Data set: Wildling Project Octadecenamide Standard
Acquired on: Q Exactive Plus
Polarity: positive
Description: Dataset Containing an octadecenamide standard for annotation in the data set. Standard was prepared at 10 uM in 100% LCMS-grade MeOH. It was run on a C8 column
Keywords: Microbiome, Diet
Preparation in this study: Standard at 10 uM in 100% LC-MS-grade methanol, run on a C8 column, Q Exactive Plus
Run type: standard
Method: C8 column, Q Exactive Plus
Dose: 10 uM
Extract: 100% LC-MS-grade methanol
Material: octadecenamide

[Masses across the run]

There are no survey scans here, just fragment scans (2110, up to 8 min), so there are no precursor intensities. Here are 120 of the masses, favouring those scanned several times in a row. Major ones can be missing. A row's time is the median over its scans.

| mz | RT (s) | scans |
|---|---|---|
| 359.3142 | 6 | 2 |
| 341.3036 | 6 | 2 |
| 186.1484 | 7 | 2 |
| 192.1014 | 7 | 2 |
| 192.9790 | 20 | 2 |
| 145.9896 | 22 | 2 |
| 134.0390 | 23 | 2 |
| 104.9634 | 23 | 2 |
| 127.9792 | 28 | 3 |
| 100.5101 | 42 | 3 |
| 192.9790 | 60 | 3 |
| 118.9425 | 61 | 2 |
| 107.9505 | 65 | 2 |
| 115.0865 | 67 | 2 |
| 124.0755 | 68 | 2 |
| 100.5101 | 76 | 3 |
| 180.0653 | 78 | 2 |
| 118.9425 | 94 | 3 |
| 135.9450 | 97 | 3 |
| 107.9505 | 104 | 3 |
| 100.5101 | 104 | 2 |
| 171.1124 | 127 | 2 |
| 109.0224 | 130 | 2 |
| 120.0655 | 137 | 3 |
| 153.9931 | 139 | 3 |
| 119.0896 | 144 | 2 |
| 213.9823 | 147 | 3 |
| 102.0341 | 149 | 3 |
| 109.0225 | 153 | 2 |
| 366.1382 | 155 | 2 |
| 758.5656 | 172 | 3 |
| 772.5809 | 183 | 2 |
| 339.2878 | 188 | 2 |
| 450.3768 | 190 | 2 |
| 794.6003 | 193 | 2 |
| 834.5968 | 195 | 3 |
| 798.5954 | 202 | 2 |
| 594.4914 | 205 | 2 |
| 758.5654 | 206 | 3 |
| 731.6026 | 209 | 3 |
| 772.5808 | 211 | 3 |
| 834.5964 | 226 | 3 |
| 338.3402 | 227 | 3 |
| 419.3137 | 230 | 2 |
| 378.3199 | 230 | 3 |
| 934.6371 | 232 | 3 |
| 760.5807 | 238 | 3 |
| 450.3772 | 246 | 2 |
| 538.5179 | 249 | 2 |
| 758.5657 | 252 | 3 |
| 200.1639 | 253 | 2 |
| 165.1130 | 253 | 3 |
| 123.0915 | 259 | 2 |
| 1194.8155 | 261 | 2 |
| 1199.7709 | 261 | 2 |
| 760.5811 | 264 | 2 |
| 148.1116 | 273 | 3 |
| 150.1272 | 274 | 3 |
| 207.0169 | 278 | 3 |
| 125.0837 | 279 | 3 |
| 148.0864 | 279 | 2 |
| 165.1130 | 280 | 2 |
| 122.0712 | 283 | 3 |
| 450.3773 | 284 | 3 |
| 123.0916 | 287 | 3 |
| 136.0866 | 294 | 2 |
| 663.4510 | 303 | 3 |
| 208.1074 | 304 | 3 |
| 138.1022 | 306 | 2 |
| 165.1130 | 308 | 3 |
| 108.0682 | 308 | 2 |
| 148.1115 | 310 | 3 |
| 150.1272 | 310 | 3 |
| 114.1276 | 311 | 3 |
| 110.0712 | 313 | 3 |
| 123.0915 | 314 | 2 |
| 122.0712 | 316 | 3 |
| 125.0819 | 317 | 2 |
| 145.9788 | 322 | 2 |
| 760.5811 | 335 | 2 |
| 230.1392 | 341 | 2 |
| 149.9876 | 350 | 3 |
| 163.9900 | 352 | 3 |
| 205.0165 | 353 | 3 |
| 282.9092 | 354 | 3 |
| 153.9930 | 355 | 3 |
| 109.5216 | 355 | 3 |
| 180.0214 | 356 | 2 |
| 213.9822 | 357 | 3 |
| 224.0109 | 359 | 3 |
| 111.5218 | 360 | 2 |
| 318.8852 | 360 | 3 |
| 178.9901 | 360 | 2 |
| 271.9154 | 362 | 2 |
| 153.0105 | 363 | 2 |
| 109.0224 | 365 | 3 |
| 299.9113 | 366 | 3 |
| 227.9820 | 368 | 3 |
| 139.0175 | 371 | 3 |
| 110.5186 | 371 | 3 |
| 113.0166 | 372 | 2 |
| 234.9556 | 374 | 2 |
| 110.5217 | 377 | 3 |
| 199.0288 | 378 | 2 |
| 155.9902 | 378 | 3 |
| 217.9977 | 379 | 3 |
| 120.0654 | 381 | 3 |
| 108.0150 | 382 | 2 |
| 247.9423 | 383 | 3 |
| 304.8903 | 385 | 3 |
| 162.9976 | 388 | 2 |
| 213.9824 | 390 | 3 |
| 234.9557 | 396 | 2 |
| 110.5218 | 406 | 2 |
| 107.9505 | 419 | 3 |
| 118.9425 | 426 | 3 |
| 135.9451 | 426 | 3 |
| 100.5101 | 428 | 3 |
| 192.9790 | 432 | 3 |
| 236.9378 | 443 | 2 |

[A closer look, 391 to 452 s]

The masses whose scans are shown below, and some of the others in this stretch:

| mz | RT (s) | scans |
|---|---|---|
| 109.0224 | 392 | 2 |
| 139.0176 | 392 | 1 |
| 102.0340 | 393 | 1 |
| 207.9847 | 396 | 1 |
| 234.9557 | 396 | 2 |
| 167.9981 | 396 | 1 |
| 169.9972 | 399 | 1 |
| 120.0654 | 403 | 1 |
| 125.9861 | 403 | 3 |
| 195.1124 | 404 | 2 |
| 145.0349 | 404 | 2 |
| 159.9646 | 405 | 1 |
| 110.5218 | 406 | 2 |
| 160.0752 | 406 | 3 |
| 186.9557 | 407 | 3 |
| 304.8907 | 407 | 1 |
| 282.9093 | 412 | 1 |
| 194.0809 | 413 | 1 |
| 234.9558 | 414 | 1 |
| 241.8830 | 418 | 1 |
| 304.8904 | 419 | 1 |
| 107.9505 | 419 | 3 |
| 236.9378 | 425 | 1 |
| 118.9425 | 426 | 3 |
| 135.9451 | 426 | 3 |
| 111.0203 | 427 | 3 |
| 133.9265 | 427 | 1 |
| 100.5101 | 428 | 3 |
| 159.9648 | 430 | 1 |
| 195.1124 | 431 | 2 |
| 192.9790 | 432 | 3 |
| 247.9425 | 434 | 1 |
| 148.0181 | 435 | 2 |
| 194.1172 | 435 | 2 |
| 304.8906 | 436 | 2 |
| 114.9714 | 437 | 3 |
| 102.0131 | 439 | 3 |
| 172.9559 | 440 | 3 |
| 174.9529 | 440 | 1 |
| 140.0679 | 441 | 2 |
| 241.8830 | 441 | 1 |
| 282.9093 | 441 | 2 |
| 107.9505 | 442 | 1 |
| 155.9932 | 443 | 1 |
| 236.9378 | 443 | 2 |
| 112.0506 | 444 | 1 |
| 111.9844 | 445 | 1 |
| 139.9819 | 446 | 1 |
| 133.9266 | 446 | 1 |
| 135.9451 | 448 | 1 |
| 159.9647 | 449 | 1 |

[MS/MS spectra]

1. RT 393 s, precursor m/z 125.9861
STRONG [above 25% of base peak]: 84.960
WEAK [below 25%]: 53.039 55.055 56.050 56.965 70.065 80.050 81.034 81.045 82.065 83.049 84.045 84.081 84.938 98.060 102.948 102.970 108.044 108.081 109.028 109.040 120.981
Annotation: Likely calcium adduct ion: CaC3H4NO2+.

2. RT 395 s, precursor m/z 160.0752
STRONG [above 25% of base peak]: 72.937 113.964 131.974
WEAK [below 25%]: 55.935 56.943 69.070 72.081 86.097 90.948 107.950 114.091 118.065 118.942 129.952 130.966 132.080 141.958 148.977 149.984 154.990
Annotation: Best ion formula, uncertain: C10H10NO+. This spectrum alone may not be enough to confirm it. Much of the strong signal is not assigned to this ion.

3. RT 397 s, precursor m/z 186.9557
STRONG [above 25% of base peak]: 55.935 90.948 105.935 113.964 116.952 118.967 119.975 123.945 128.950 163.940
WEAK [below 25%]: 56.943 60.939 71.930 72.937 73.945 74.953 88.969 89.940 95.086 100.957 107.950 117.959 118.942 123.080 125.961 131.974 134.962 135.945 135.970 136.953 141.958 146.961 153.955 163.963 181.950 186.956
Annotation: Reads as inorganic or metal-containing ion.

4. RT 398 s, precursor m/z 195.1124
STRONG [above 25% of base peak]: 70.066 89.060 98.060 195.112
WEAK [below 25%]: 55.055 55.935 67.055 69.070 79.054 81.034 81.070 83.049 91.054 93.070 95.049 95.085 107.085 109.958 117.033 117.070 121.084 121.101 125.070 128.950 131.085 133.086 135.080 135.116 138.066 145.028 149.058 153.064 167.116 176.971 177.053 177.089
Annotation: Best ion formula, uncertain: C10H15N2O2+.
Peaks: 55.055 C4H7+; 67.055 C5H7+; 69.070 C5H9+; 70.066 C4H8N+; 79.054 C6H7+; 81.034 C5H5O+; 81.070 C6H9+; 83.049 C5H7O+; 91.054 C7H7+; 93.070 C7H9+; 95.049 C6H7O+; 95.085 C7H11+; 98.060 C5H8NO+; 107.085 C8H11+; 117.033 C8H5O+; 117.070 C9H9+; 121.101 C9H13+; 125.070 C6H9N2O+; 135.080 C9H11O+; 195.112 C10H15N2O2+ (precursor)

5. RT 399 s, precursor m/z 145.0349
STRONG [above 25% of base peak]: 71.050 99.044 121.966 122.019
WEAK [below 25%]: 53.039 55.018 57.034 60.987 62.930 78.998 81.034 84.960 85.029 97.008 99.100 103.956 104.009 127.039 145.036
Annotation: No confident match or formula.

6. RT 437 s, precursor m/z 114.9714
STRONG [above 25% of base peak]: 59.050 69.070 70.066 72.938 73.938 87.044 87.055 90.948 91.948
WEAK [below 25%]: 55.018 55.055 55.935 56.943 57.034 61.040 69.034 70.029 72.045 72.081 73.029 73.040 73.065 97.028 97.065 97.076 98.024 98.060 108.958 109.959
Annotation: Unassigned.

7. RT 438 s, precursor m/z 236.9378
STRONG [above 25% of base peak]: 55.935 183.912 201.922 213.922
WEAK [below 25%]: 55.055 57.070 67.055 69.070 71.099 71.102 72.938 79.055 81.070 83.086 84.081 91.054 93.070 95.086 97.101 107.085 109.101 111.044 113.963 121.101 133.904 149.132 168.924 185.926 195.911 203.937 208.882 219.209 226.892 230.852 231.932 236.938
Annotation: Not annotated.

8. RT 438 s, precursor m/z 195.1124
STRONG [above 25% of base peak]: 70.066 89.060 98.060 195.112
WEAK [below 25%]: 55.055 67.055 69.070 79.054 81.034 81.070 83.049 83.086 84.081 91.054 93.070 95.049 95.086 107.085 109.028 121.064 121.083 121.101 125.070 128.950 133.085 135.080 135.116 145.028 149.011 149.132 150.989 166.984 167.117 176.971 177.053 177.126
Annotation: Best ion formula, uncertain: C10H15N2O2+.
Candidates for C10H14N2O2 [M+H]+, with the chance of each: 0.35 O=C1C2CCCN2C(=O)C2CCCN12; 0.65 other
Peaks: 55.055 C4H7+; 67.055 C5H7+; 69.070 C5H9+; 70.066 C4H8N+; 79.054 C6H7+; 81.034 C5H5O+; 81.070 C6H9+; 83.049 C5H7O+; 83.086 C6H11+; 84.081 C5H10N+; 91.054 C7H7+; 93.070 C7H9+; 95.049 C6H7O+; 95.086 C7H11+; 98.060 C5H8NO+; 107.085 C8H11+; 109.028 C6H5O2+; 121.064 C8H9O+; 121.101 C9H13+; 125.070 C6H9N2O+; 135.080 C9H11O+; 167.117 C9H15N2O+; 195.112 C10H15N2O2+ (precursor)

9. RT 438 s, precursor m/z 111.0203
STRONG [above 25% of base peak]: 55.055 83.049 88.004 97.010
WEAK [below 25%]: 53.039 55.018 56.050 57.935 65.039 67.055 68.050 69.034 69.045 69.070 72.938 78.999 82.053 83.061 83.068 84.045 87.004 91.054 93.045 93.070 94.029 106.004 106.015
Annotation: By mass alone: 55.018 C3H3O+.

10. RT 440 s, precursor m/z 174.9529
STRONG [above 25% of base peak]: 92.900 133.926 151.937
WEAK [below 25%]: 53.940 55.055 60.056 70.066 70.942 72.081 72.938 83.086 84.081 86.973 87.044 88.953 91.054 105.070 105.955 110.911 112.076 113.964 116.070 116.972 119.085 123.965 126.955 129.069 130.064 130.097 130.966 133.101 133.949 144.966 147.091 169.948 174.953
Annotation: Reads as inorganic or metal-containing ion.

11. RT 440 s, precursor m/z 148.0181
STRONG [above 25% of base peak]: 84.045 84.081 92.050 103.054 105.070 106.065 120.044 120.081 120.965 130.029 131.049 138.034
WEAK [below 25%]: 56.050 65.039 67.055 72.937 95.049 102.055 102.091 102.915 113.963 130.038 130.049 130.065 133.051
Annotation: By mass alone: 84.045 C4H6NO+, 67.055 C5H7+, 65.039 C5H5+, 56.050 C3H6N+.

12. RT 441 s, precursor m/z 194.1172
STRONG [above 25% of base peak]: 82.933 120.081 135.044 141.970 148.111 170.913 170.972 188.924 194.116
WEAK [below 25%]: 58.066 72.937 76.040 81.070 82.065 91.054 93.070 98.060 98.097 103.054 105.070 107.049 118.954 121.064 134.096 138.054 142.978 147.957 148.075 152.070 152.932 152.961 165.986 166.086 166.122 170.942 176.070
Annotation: Ion C11H16NO2+, likely [M+H]+ of C11H15NO2; structure open.
Peaks: 58.066 C3H8N+; 76.040 C2H6NO2+; 81.070 C6H9+; 82.065 C5H8N+; 91.054 C7H7+; 93.070 C7H9+; 98.060 C5H8NO+; 98.097 C6H12N+; 103.054 C8H7+; 105.070 C8H9+; 107.049 C7H7O+; 120.081 C8H10N+; 121.064 C8H9O+; 134.096 C9H12N+; 135.044 C8H7O2+; 138.054 C7H8NO2+; 148.075 C9H10NO+; 148.111 C10H14N+; 152.070 C8H10NO2+; 166.086 C9H12NO2+; 166.122 C10H16NO+; 194.116 C11H16NO2+ (precursor)

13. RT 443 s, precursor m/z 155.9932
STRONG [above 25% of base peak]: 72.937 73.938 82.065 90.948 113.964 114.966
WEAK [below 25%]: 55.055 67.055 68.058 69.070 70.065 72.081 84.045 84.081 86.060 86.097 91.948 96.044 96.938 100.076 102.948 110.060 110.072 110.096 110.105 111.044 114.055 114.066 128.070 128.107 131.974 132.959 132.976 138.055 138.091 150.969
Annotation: Reads as inorganic or metal-containing ion.

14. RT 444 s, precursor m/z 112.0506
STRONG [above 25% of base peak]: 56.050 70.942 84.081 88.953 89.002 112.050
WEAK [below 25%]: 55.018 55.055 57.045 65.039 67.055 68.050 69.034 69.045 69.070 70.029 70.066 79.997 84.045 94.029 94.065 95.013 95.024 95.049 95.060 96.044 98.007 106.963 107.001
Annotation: Best ion formula, uncertain: C4H6N3O+. This spectrum alone may not be enough to confirm it. Much of the strong signal is not assigned to this ion.

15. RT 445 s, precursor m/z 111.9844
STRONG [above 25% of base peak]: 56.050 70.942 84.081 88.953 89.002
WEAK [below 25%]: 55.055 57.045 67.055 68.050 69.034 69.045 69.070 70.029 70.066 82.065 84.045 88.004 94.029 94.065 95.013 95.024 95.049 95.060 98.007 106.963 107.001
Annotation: Not annotated.

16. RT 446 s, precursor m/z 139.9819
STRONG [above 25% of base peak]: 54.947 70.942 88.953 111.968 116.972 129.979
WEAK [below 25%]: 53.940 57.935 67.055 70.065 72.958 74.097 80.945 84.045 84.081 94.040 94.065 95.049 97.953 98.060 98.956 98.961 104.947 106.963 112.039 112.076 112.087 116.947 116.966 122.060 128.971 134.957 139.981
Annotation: Reads as inorganic or metal-containing ion.

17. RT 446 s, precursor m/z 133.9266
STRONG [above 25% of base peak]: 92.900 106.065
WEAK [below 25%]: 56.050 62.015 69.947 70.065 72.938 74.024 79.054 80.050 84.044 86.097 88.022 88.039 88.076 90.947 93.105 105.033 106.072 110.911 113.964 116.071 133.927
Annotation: No annotation.

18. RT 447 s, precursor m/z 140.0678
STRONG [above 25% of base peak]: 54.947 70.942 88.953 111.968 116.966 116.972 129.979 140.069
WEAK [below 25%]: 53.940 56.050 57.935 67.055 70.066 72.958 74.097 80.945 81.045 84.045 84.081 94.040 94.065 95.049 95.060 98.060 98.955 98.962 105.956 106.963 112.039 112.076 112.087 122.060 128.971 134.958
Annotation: Best ion formula, uncertain: C5H11NNaO2+. This spectrum alone may not be enough to confirm it. Much of the strong signal is not assigned to this ion.

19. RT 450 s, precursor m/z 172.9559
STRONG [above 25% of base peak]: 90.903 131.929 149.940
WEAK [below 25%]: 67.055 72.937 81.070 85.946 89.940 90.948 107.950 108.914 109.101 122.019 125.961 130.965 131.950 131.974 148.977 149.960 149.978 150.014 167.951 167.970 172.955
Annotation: Reads as inorganic or metal-containing ion.

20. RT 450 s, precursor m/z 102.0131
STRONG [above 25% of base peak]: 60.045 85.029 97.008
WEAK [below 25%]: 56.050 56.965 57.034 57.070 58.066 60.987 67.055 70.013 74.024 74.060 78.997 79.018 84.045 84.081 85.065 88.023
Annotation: By mass alone: 57.034 C3H5O+.

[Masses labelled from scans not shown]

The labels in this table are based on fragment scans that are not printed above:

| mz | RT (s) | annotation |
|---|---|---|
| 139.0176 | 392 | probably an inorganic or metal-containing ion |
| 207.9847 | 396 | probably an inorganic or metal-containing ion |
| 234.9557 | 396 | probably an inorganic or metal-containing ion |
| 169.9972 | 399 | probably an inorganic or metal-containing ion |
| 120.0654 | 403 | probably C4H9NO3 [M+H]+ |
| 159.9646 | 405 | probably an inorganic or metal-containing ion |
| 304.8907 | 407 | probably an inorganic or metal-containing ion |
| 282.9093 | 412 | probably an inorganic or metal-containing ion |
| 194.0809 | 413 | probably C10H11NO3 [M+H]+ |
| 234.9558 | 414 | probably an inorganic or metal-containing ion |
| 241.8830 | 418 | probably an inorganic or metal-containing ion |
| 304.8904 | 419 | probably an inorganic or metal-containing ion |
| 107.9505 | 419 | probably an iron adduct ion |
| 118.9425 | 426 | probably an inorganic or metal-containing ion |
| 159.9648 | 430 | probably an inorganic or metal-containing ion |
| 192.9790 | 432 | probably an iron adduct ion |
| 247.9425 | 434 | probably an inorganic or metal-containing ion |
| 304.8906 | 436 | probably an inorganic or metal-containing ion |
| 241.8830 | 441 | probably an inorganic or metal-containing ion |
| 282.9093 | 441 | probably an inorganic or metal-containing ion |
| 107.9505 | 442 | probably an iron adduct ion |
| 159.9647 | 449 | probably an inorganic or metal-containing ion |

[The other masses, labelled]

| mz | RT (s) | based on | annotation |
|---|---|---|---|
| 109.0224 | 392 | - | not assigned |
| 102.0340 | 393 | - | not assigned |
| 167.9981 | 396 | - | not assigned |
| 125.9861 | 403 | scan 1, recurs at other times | probably a calcium adduct ion (perhaps background, or a peak's tail) |
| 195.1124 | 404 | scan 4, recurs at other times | tentatively C10H15N2O2+ (perhaps background, or a peak's tail) |
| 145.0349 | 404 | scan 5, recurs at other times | not assigned (perhaps background, or a peak's tail) |
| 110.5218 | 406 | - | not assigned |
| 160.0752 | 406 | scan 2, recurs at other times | tentatively C10H10NO+ (the spectrum may be mixed) (perhaps background, or a peak's tail) |
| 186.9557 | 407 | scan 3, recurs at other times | probably an inorganic or metal-containing ion (perhaps background, or a peak's tail) |
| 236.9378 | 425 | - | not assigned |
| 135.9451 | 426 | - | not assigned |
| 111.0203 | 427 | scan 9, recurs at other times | not assigned (perhaps background, or a peak's tail) |
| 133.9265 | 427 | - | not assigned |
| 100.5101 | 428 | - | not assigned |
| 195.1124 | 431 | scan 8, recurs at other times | tentatively C10H15N2O2+ (perhaps background, or a peak's tail) |
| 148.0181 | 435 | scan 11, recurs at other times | not assigned (perhaps background, or a peak's tail) |
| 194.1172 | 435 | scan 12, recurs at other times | probably C11H15NO2 [M+H]+ (perhaps background, or a peak's tail) |
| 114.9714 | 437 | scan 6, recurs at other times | not assigned (perhaps background, or a peak's tail) |
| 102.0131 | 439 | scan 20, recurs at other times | not assigned (perhaps background, or a peak's tail) |
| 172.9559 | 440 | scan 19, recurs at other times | probably an inorganic or metal-containing ion (perhaps background, or a peak's tail) |
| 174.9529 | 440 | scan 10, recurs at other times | probably an inorganic or metal-containing ion (perhaps background, or a peak's tail) |
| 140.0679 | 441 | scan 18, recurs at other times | tentatively C5H11NNaO2+ (the spectrum may be mixed) (perhaps background, or a peak's tail) |
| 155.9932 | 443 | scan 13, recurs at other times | probably an inorganic or metal-containing ion (perhaps background, or a peak's tail) |
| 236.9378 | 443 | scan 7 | not assigned |
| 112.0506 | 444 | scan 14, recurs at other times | tentatively C4H6N3O+ (the spectrum may be mixed) (perhaps background, or a peak's tail) |
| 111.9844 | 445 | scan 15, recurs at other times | not assigned (perhaps background, or a peak's tail) |
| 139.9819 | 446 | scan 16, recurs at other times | probably an inorganic or metal-containing ion (perhaps background, or a peak's tail) |
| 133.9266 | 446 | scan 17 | not assigned |
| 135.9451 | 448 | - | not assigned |